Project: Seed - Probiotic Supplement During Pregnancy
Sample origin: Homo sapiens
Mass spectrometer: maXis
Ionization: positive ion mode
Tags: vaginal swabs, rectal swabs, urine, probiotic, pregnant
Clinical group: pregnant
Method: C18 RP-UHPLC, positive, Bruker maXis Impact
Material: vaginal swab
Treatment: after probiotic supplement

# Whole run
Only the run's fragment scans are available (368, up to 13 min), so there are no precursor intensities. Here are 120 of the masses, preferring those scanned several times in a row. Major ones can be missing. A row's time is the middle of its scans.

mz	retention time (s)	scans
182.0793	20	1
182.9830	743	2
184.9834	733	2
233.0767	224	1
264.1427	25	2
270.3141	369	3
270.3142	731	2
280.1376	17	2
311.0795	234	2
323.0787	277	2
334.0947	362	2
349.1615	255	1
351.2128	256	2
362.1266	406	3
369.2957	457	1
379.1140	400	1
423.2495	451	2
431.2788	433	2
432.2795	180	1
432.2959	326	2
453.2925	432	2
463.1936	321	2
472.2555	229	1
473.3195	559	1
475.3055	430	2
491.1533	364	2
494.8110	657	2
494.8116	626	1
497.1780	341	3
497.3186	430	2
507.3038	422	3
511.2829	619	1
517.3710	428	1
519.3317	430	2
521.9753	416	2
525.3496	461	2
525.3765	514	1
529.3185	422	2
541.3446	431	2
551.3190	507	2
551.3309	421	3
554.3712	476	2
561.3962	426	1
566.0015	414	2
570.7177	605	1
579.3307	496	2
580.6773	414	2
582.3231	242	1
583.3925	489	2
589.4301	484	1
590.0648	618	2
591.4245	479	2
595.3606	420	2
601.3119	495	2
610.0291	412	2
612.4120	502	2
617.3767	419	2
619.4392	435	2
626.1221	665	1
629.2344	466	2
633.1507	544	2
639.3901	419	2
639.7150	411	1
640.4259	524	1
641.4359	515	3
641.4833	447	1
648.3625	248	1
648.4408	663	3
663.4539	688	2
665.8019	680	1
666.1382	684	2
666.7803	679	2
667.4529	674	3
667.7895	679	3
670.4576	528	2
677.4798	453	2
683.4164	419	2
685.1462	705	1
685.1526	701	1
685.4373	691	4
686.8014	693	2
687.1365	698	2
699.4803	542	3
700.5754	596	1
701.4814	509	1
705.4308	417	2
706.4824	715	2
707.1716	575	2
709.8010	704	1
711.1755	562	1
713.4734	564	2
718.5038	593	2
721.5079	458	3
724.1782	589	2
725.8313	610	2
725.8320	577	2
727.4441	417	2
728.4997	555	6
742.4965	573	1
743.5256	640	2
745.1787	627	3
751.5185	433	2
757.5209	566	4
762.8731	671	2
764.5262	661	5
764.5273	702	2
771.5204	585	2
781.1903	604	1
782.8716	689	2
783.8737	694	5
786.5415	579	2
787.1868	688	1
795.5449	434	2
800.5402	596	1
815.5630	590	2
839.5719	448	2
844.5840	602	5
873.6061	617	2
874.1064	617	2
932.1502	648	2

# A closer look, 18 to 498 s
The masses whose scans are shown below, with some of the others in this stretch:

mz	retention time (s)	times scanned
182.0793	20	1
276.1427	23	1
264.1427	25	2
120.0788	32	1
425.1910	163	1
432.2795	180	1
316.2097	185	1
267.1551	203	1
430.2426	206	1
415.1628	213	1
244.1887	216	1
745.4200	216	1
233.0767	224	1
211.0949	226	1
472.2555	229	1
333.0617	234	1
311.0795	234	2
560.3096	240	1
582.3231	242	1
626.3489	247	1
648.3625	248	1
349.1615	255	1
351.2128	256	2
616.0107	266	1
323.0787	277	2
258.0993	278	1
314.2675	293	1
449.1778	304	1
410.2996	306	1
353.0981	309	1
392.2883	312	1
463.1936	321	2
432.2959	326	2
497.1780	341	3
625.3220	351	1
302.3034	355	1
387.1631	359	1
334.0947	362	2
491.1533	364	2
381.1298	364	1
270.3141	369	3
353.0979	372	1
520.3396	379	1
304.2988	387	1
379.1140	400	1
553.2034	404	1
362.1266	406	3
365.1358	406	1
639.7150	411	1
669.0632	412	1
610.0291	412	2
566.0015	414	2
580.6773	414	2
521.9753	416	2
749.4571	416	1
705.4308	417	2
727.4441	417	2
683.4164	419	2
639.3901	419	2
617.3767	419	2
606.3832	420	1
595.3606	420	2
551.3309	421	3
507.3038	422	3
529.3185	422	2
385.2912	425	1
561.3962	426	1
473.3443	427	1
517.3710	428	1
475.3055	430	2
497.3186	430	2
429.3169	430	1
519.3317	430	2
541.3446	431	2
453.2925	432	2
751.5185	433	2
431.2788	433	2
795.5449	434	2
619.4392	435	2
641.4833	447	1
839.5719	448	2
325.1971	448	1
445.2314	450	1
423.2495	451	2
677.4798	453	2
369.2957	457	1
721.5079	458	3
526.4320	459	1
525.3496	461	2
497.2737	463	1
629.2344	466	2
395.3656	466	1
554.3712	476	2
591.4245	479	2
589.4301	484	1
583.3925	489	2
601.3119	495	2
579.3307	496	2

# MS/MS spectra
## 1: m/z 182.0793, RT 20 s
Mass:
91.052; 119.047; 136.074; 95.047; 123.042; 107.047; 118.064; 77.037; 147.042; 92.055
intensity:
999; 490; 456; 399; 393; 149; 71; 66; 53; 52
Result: Ion formula probably C9H12NO3+. A better scan would help confirm this. Some main peaks are unassigned, so the spectrum may be mixed.

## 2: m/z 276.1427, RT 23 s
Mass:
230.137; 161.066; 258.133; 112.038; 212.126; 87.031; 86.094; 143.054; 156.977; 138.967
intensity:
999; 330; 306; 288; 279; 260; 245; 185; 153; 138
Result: Composition C12H22NO6+; not identified further. A better scan would help confirm this.

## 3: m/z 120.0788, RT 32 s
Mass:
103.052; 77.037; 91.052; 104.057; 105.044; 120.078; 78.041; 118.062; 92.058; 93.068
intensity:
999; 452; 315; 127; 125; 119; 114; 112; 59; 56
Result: Candidate ion formulas, none certain: C6H11NNa+ 0.18. Mass differences fit NH3 to 103.052.

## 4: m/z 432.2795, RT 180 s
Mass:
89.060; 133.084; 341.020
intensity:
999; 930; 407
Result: [M+NH4]+ of C18H38O10; best candidate, uncertain: Nonaethylene glycol, OCCOCCOCCOCCOCCOCCOCCOCCOCCO. This ion alone may not settle the call. Estimated probability 0.52.
Assigned peaks: 89.060 = C4H9O2+; 133.084 = C6H13O3+

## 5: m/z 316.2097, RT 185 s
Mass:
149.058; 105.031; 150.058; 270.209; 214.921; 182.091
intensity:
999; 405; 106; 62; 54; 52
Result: Ion formula probably C16H30NO5+. A better scan would help confirm this. Estimated probability 0.75.
Assigned peaks: 149.058 = C9H9O2+; 270.209 = C15H28NO3+ (CH2O2 lost)

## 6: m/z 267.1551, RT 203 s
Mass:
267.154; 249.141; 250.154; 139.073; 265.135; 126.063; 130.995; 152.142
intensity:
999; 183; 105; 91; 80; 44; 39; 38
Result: Composition C13H24NaO4+; not identified further. A better scan would help confirm this.

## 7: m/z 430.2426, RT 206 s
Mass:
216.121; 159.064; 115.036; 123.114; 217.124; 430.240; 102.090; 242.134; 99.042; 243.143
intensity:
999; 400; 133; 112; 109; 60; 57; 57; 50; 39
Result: [M+H]+ of C21H35NO8, probably COC(=O)CCC(=O)OCCN1C(C)(C)CC(OC(=O)CCC(=O)OC)CC1(C)C. Estimated probability 0.78. Likely class: Carboxylic acids and derivatives.
Assigned peaks: 159.064 = C7H11O4+ (*CCOC(=O)CCC(=O)OC); 216.121 = C10H18NO4+; 430.240 = C21H36NO8+ (precursor)
Candidates for C21H35NO8 [M+H]+, with the chance of each: COC(=O)CCC(=O)OCCN1C(C)(C)CC(OC(=O)CCC(=O)OC)CC1(C)C, p=78%; other, p=22%

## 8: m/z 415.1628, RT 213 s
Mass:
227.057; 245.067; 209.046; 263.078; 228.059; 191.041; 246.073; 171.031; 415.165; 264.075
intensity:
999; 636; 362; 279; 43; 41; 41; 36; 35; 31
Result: Candidate ion formulas, none certain: C20H23N4O6+ 0.25.

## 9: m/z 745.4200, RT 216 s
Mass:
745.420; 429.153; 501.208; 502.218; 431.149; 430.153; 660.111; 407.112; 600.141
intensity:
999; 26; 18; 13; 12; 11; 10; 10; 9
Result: Ion formula probably C32H66NaO17+. This ion alone may not settle the call.

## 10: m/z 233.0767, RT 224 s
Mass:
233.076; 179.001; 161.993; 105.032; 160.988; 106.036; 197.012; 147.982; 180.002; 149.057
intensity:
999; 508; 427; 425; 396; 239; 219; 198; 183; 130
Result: Composition C11H14NaO4+; not identified further.

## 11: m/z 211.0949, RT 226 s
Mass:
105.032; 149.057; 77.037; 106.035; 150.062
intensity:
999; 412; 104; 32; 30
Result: [M+H]+ of C11H14O4, probably 2-(2-Hydroxyethoxy)ethyl benzoate, O=C(OCCOCCO)c1ccccc1. Estimated probability 0.75. Likely class: Benzene and substituted derivatives.
Assigned peaks: 77.037 = C6H5+ phenyl; 105.032 = C7H5O+ benzoyl
Candidates for C11H14O4 [M+H]+, with the chance of each: 2-(2-Hydroxyethoxy)ethyl benzoate, O=C(OCCOCCO)c1ccccc1, p=75%; other, p=25%

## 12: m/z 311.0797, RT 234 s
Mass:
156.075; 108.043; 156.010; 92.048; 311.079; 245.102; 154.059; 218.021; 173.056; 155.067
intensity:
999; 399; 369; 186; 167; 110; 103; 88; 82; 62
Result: [M+H]+ of C12H14N4O4S, probably Sulfadimethoxine, COc1cc(NS(=O)(=O)c2ccc(N)cc2)nc(OC)n1.

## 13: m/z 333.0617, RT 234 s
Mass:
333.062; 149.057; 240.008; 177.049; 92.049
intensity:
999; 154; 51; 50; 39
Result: Elutes with scan 12, and the two masses fit one molecule, C12H14N4O4S, as [M+H]+ there and [M+Na]+ here. [M+Na]+ of C12H14N4O4S; best candidate, uncertain: Sulfadimethoxine, COc1cc(NS(=O)(=O)c2ccc(N)cc2)nc(OC)n1. Estimated probability 0.55. Likely class: Benzene and substituted derivatives. This ion alone may not settle the call.
Assigned peaks: 177.049 = C9H9N2S+; 333.062 = C12H14N4NaO4S+ (precursor)

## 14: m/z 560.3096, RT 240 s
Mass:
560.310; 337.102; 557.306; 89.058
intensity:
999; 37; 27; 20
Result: Ion formula probably C27H46NO11+. Estimated probability 0.88. Likely class: Steroids and steroid derivatives. A better scan would help confirm this.
Assigned peaks: 89.058 = C4H9O2+; 560.310 = C27H46NO11+ (precursor)

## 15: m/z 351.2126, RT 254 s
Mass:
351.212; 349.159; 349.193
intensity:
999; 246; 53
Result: Ion formula probably C18H32NaO5+. A better scan would help confirm this.

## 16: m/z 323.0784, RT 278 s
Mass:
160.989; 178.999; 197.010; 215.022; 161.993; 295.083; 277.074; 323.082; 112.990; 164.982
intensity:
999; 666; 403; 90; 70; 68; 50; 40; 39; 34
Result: Likely metal adduct ion. Estimated probability 0.71.

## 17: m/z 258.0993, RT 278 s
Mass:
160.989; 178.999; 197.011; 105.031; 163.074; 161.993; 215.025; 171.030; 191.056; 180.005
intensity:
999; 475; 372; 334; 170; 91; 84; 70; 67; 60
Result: Likely metal adduct ion. Estimated probability 0.55.

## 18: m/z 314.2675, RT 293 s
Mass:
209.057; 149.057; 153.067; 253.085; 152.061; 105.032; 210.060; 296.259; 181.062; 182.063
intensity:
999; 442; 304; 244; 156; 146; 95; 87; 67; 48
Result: Composition C18H36NO3+; not identified further. A better scan would help confirm this. Some main peaks are unassigned, so the spectrum may be mixed.

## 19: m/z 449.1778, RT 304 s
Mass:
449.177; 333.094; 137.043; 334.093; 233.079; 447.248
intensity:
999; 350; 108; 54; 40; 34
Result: Ion formula probably C21H30NaO9+. A better scan would help confirm this. Estimated probability 0.69.
Assigned peaks: 333.094 = C15H18NaO7+; 449.177 = C21H30NaO9+ (precursor)

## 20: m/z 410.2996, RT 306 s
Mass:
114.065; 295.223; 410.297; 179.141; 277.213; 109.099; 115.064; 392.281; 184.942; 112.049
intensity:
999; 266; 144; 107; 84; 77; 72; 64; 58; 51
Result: Ion formula probably C22H40N3O4+. This ion alone may not settle the call. Estimated probability 0.66.
Assigned peaks: 112.049 = C4H6N3O+; 114.065 = C4H8N3O+; 179.141 = C7H19N2O3+; 277.213 = C13H29N2O4+

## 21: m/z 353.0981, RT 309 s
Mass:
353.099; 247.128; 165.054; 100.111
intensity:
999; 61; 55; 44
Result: Ion formula probably C18H18NaO6+. A better scan would help confirm this.

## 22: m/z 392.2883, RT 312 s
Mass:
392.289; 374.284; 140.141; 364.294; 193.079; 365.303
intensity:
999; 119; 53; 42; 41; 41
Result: Composition C22H38N3O3+; not identified further. A better scan would help confirm this. Estimated probability 0.96.
Assigned peaks: 364.294 = C21H38N3O2+ (CO lost); 374.284 = C22H36N3O2+ (H2O lost); 392.289 = C22H38N3O3+ (precursor)
Candidates for C22H37N3O3 [M+H]+, with the chance of each: CCCCCC1N=C2NC(CCCCCCCO)CC3CCC(=C1C(=O)O)N23 (in silico), p=7%; other, p=93%

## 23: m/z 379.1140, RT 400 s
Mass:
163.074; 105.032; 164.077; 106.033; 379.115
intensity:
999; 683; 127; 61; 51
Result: C20H20NaO6+; most likely C20H20O6 as [M+Na]+. No structure assigned. Estimated probability 0.81. Likely class: Benzene and substituted derivatives.
Assigned peaks: 105.032 = C5H6NaO+; 163.074 = C8H12NaO2+; 379.115 = C20H20NaO6+ (precursor)
Candidates for C20H20O6 [M+Na]+, with the chance of each: CC(COC(=O)C(C)OC(=O)c1ccccc1)OC(=O)c1ccccc1 (in silico), p=6%; CC(COC(=O)c1ccccc1)OC(=O)C(C)OC(=O)c1ccccc1 (in silico), p=4%; other, p=90%

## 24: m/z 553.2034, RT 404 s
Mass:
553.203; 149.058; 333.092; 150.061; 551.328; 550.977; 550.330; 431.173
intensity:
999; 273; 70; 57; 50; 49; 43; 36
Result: C28H34NaO10+; most likely C28H34O10 as [M+Na]+. No structure assigned. Estimated probability 0.72.
Assigned peaks: 333.092 = C15H18NaO7+; 553.203 = C28H34NaO10+ (precursor)

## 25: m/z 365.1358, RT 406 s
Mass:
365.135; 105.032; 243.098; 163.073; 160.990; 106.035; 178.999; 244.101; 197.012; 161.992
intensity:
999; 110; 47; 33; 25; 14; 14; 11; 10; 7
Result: [M+Na]+ of C20H22O5; best candidate, uncertain: Di(propylene glycol) dibenzoate, CC(COCC(C)OC(=O)c1ccccc1)OC(=O)c1ccccc1. Estimated probability 0.54. Likely class: Benzene and substituted derivatives.
Assigned peaks: 163.073 = C8H12NaO2+; 243.098 = C13H16NaO3+; 365.135 = C20H22NaO5+ (precursor)
Candidates for C20H22O5 [M+Na]+, with the chance of each: Di(propylene glycol) dibenzoate, CC(COCC(C)OC(=O)c1ccccc1)OC(=O)c1ccccc1, p=54%; 2-(2-benzoyloxypropoxy)propyl benzoate, CC(COC(=O)c1ccccc1)OCC(C)OC(=O)c1ccccc1, p=16%; 2-(1-benzoyloxypropan-2-yloxy)propyl benzoate, CC(COC(=O)c1ccccc1)OC(C)COC(=O)c1ccccc1, p=7%; other, p=23%

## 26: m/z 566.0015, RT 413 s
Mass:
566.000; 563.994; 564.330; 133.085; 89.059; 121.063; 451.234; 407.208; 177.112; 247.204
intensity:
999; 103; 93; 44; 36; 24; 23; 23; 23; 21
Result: Low-mass fragments fit 89.059 C4H9O2+. Often a marker: 89.059 (polyethylene glycol unit); isomers are possible.

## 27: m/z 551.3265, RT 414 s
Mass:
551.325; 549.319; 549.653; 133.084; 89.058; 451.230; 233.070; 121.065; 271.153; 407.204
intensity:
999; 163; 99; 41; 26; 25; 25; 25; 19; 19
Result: Low-mass fragments fit 89.058 C4H9O2+. Often a marker: 89.058 (polyethylene glycol unit); isomers are possible.

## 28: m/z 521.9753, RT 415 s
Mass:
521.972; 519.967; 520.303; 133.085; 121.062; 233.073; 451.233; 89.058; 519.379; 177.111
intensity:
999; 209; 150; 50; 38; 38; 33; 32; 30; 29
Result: Low-mass fragments fit 89.058 C4H9O2+. Often a marker: 89.058 (polyethylene glycol unit); isomers are possible.

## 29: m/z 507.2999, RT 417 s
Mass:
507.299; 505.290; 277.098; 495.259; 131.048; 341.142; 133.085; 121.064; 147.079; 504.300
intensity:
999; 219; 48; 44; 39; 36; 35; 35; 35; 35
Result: No annotation.

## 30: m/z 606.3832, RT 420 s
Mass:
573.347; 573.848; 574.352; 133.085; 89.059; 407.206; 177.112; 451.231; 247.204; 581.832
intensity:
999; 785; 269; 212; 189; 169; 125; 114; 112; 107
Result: Low-mass fragments fit 89.059 C4H9O2+. Often a marker: 89.059 (polyethylene glycol unit); isomers are possible.

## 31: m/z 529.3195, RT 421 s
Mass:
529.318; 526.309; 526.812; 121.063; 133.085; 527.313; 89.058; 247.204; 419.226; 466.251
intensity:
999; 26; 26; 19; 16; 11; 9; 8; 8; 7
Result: Low-mass fragments fit 89.058 C4H9O2+. Often a marker: 89.058 (polyethylene glycol unit); isomers are possible.

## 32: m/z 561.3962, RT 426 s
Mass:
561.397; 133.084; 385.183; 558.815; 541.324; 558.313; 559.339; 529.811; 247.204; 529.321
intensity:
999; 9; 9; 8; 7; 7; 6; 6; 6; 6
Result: Ion formula probably C28H58NaO9+. A better scan would help confirm this.

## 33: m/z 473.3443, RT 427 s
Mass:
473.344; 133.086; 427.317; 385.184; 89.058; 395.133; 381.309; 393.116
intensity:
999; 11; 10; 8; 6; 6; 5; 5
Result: Ion formula probably C24H50NaO7+. A better scan would help confirm this.

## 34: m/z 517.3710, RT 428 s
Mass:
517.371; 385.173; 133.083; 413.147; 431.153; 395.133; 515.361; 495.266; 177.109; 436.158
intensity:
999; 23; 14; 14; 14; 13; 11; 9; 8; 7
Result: Ion formula probably C26H54NaO8+.

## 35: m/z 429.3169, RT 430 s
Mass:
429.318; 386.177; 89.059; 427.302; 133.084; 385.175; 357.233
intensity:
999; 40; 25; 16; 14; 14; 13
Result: Ion formula probably C22H46NaO6+. A better scan would help confirm this.

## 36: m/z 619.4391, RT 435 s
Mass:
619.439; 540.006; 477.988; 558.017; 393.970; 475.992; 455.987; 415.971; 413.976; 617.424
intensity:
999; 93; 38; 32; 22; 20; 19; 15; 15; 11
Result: Ion formula probably C31H64NaO10+. This ion alone may not settle the call.

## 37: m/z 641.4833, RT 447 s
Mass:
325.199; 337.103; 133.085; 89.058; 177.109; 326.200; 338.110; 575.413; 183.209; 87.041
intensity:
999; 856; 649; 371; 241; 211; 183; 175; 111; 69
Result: C33H69O11+; most likely C33H68O11 as [M+H]+. No structure assigned. Estimated probability 0.90. Likely class: Organooxygen compounds.
Assigned peaks: 89.058 = C4H9O2+; 133.085 = C6H13O3+; 183.209 = C13H27+; 575.413 = C31H59O9+
Candidates for C33H68O11 [M+H]+, with the chance of each: C13-Alcohol-10-ethoxylate, CCCCCCCCCCCCCOCCOCCOCCOCCOCCOCCOCCOCCOCCOCCO, p=30%; other, p=70%

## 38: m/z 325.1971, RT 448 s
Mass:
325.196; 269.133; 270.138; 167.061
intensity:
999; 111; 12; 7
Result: Ion formula probably C25H25+. May be an in-source fragment. Estimated probability 0.76.
Assigned peaks: 269.133 = C21H17+ (C4H8 lost); 325.196 = C25H25+ (precursor)

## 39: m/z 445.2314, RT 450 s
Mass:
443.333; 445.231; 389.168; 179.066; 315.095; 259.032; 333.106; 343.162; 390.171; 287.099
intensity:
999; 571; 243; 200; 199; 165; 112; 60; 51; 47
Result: Ion formula probably C20H39NaO7P+.

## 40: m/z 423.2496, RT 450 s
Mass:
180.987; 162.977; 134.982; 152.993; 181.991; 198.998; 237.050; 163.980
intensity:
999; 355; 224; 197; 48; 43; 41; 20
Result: Ion formula probably C20H40O7P+. This ion alone may not settle the call. Some main peaks are unassigned, so the spectrum may be mixed.

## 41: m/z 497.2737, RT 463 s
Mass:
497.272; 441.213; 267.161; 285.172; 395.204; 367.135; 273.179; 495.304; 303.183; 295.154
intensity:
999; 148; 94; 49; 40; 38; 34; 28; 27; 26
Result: [M+Na]+ of C28H42O4S; best candidate, uncertain: Lunacalcipol, C=C1C(=CC=C2CCCC3(C)C(C(C)CC=CS(=O)(=O)C(C)(C)C)=CCC23)CC(O)CC1O. A better scan would help confirm this. Estimated probability 0.51.
Assigned peaks: 295.154 = C20H23S+; 367.135 = C20H24NaO3S+; 441.213 = C24H34NaO4S+ (C4H8 lost); 497.272 = C28H42NaO4S+ (precursor)
Candidates for C28H42O4S [M+Na]+, with the chance of each: Lunacalcipol, C=C1C(=CC=C2CCCC3(C)C(C(C)CC=CS(=O)(=O)C(C)(C)C)=CCC23)CC(O)CC1O, p=51%; other, p=49%

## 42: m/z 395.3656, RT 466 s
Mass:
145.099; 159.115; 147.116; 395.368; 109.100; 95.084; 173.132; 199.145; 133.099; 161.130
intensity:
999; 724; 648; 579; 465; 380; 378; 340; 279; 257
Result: Composition C29H47+; not identified further. A better scan would help confirm this. Some main peaks are unassigned, so the spectrum may be mixed.

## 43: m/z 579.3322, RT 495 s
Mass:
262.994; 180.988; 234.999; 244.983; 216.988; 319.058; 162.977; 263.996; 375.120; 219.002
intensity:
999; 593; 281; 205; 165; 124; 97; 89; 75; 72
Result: C28H52O10P+; most likely C28H51O10P as [M+H]+. No structure assigned. A better scan would help confirm this. Estimated probability 0.79.
Assigned peaks: 180.988 = C4H6O6P+; 216.988 = C7H6O6P+; 234.999 = C7H8O7P+; 244.983 = C8H6O7P+; 262.994 = C8H8O8P+
Candidates for C28H51O10P [M+H]+, with the chance of each: CCCCOC(=O)CC(C(=O)OCCCC)P(=O)(OCCCC)C(CC(=O)OCCCC)C(=O)OCCCC (in silico), p=13%; other, p=87%

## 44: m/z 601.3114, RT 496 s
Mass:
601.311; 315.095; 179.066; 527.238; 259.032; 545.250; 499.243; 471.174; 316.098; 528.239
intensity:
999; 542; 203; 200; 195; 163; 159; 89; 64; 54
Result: Appears at about the same time as scan 43, and the two masses fit one molecule, C28H51O10P, as [M+H]+ there and [M+Na]+ here. That would make the ion C28H51NaO10P+.
Assigned peaks: 179.066 = C8H12NaO3+; 471.174 = C20H33NaO9P+; 527.238 = C24H41NaO9P+ (C4H10O lost); 545.250 = C24H43NaO10P+ (C4H8 lost); 601.311 = C28H51NaO10P+ (precursor)

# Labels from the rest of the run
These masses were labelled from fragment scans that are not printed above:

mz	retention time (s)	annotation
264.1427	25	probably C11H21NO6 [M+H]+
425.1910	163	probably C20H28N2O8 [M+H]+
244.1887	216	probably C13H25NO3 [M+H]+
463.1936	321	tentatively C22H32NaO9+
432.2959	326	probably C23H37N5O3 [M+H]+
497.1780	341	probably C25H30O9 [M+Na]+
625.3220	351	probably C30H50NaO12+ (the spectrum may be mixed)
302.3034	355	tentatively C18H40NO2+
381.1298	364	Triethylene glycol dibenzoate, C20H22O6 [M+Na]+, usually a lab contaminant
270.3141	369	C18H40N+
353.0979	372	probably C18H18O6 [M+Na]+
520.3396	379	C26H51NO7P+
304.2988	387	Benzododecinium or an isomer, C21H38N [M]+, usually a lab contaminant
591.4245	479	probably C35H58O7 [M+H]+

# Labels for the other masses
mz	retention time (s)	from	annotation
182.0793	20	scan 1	tentatively C9H12NO3+ (the spectrum may be mixed)
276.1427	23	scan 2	probably C12H22NO6+
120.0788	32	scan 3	unassigned
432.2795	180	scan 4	tentatively Nonaethylene glycol, C18H38O10 [M+NH4]+, usually a lab contaminant
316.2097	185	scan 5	tentatively C16H30NO5+
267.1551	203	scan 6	probably C13H24NaO4+
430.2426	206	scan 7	likely COC(=O)CCC(=O)OCCN1C(C)(C)CC(OC(=O)CCC(=O)OC)CC1(C)C, C21H35NO8 [M+H]+, usually a lab contaminant
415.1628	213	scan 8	unassigned
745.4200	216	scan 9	tentatively C32H66NaO17+
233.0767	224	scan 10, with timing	probably [M+Na]+ of the molecule that gives 211.0949 (likely 2-(2-Hydroxyethoxy)ethyl benzoate), usually a lab contaminant
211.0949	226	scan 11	likely 2-(2-Hydroxyethoxy)ethyl benzoate, C11H14O4 [M+H]+, usually a lab contaminant
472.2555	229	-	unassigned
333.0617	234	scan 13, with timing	probably [M+Na]+ of the molecule that gives 311.0795 (likely Sulfadimethoxine), often an added standard
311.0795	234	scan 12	likely Sulfadimethoxine, C12H14N4O4S [M+H]+, often an added standard
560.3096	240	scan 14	tentatively C27H46NO11+, in a PEG-type series, so probably a contaminant
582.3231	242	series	likely an ethoxylated polymer, in a series 44.026 Da apart in neutral mass
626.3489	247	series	likely an ethoxylated polymer, in a series 44.026 Da apart in neutral mass
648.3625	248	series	likely an ethoxylated polymer, in a series 44.026 Da apart in neutral mass
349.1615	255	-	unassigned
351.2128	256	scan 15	tentatively C18H32NaO5+
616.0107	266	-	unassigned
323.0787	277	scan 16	probably a metal adduct ion
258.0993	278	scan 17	probably a metal adduct ion
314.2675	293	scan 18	probably C18H36NO3+ (the spectrum may be mixed)
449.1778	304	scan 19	tentatively C21H30NaO9+
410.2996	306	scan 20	tentatively C22H40N3O4+
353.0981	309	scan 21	tentatively C18H18NaO6+
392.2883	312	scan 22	probably C22H38N3O3+
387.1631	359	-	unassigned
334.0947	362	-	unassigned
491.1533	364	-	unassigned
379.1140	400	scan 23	probably C20H20O6 [M+Na]+
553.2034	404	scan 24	probably C28H34O10 [M+Na]+
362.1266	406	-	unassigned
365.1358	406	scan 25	tentatively Di(propylene glycol) dibenzoate, C20H22O5 [M+Na]+, usually a lab contaminant
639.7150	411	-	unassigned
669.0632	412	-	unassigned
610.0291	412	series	likely an ethoxylated polymer, in a series 44.026 Da apart in neutral mass
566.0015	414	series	likely an ethoxylated polymer, in a series 44.026 Da apart in neutral mass
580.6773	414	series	likely an ethoxylated polymer, in a series 44.026 Da apart in neutral mass
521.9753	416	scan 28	unassigned
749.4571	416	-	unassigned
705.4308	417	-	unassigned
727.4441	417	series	likely an ethoxylated polymer, in a series 44.026 Da apart in neutral mass
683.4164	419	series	likely an ethoxylated polymer, in a series 44.026 Da apart in neutral mass
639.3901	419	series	likely an ethoxylated polymer, in a series 44.026 Da apart in neutral mass
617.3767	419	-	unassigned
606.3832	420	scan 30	unassigned
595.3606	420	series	likely an ethoxylated polymer, in a series 44.026 Da apart in neutral mass
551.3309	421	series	likely an ethoxylated polymer, in a series 44.026 Da apart in neutral mass
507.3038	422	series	likely an ethoxylated polymer, in a series 44.026 Da apart in neutral mass
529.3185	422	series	likely an ethoxylated polymer, in a series 44.026 Da apart in neutral mass
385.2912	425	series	likely an ethoxylated polymer, in a series 44.026 Da apart in neutral mass
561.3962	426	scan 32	tentatively C28H58NaO9+, in a PEG-type series, so probably a contaminant
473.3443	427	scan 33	tentatively C24H50NaO7+, in a PEG-type series, so probably a contaminant
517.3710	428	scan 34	tentatively C26H54NaO8+, in a PEG-type series, so probably a contaminant
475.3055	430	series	likely an ethoxylated polymer, in a series 44.026 Da apart in neutral mass
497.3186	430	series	likely an ethoxylated polymer, in a series 44.026 Da apart in neutral mass
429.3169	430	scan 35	tentatively C22H46NaO6+, in a PEG-type series, so probably a contaminant
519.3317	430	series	likely an ethoxylated polymer, in a series 44.026 Da apart in neutral mass
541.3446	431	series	likely an ethoxylated polymer, in a series 44.026 Da apart in neutral mass
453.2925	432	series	likely an ethoxylated polymer, in a series 44.026 Da apart in neutral mass
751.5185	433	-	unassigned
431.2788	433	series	likely an ethoxylated polymer, in a series 44.026 Da apart in neutral mass
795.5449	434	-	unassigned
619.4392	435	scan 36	tentatively C31H64NaO10+
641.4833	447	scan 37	probably C33H68O11 [M+H]+
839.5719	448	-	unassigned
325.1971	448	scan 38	tentatively C25H25+
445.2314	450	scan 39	tentatively C20H39NaO7P+
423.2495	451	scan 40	tentatively C20H40O7P+ (the spectrum may be mixed)
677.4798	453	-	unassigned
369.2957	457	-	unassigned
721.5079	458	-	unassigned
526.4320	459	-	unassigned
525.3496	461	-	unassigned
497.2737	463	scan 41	tentatively Lunacalcipol, C28H42O4S [M+Na]+
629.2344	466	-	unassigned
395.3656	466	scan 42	probably C29H47+ (the spectrum may be mixed)
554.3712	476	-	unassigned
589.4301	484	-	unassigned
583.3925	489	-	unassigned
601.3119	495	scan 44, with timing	probably [M+Na]+ of the molecule that gives 579.3307 (C28H51O10P)
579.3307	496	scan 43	probably C28H51O10P [M+H]+

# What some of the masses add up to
- At 226 s, 2 masses probably come from one molecule, likely 2-(2-Hydroxyethoxy)ethyl benzoate (C11H14O4), usually a lab contaminant: 211.0949 [M+H]+ and 233.0767 [M+Na]+.
- At 234 s, 2 masses probably come from one molecule, likely Sulfadimethoxine (C12H14N4O4S), often an added standard: 311.0795 [M+H]+ and 333.0617 [M+Na]+.
- At 496 s, 2 masses probably come from one molecule, C28H51O10P: 579.3307 [M+H]+ and 601.3119 [M+Na]+.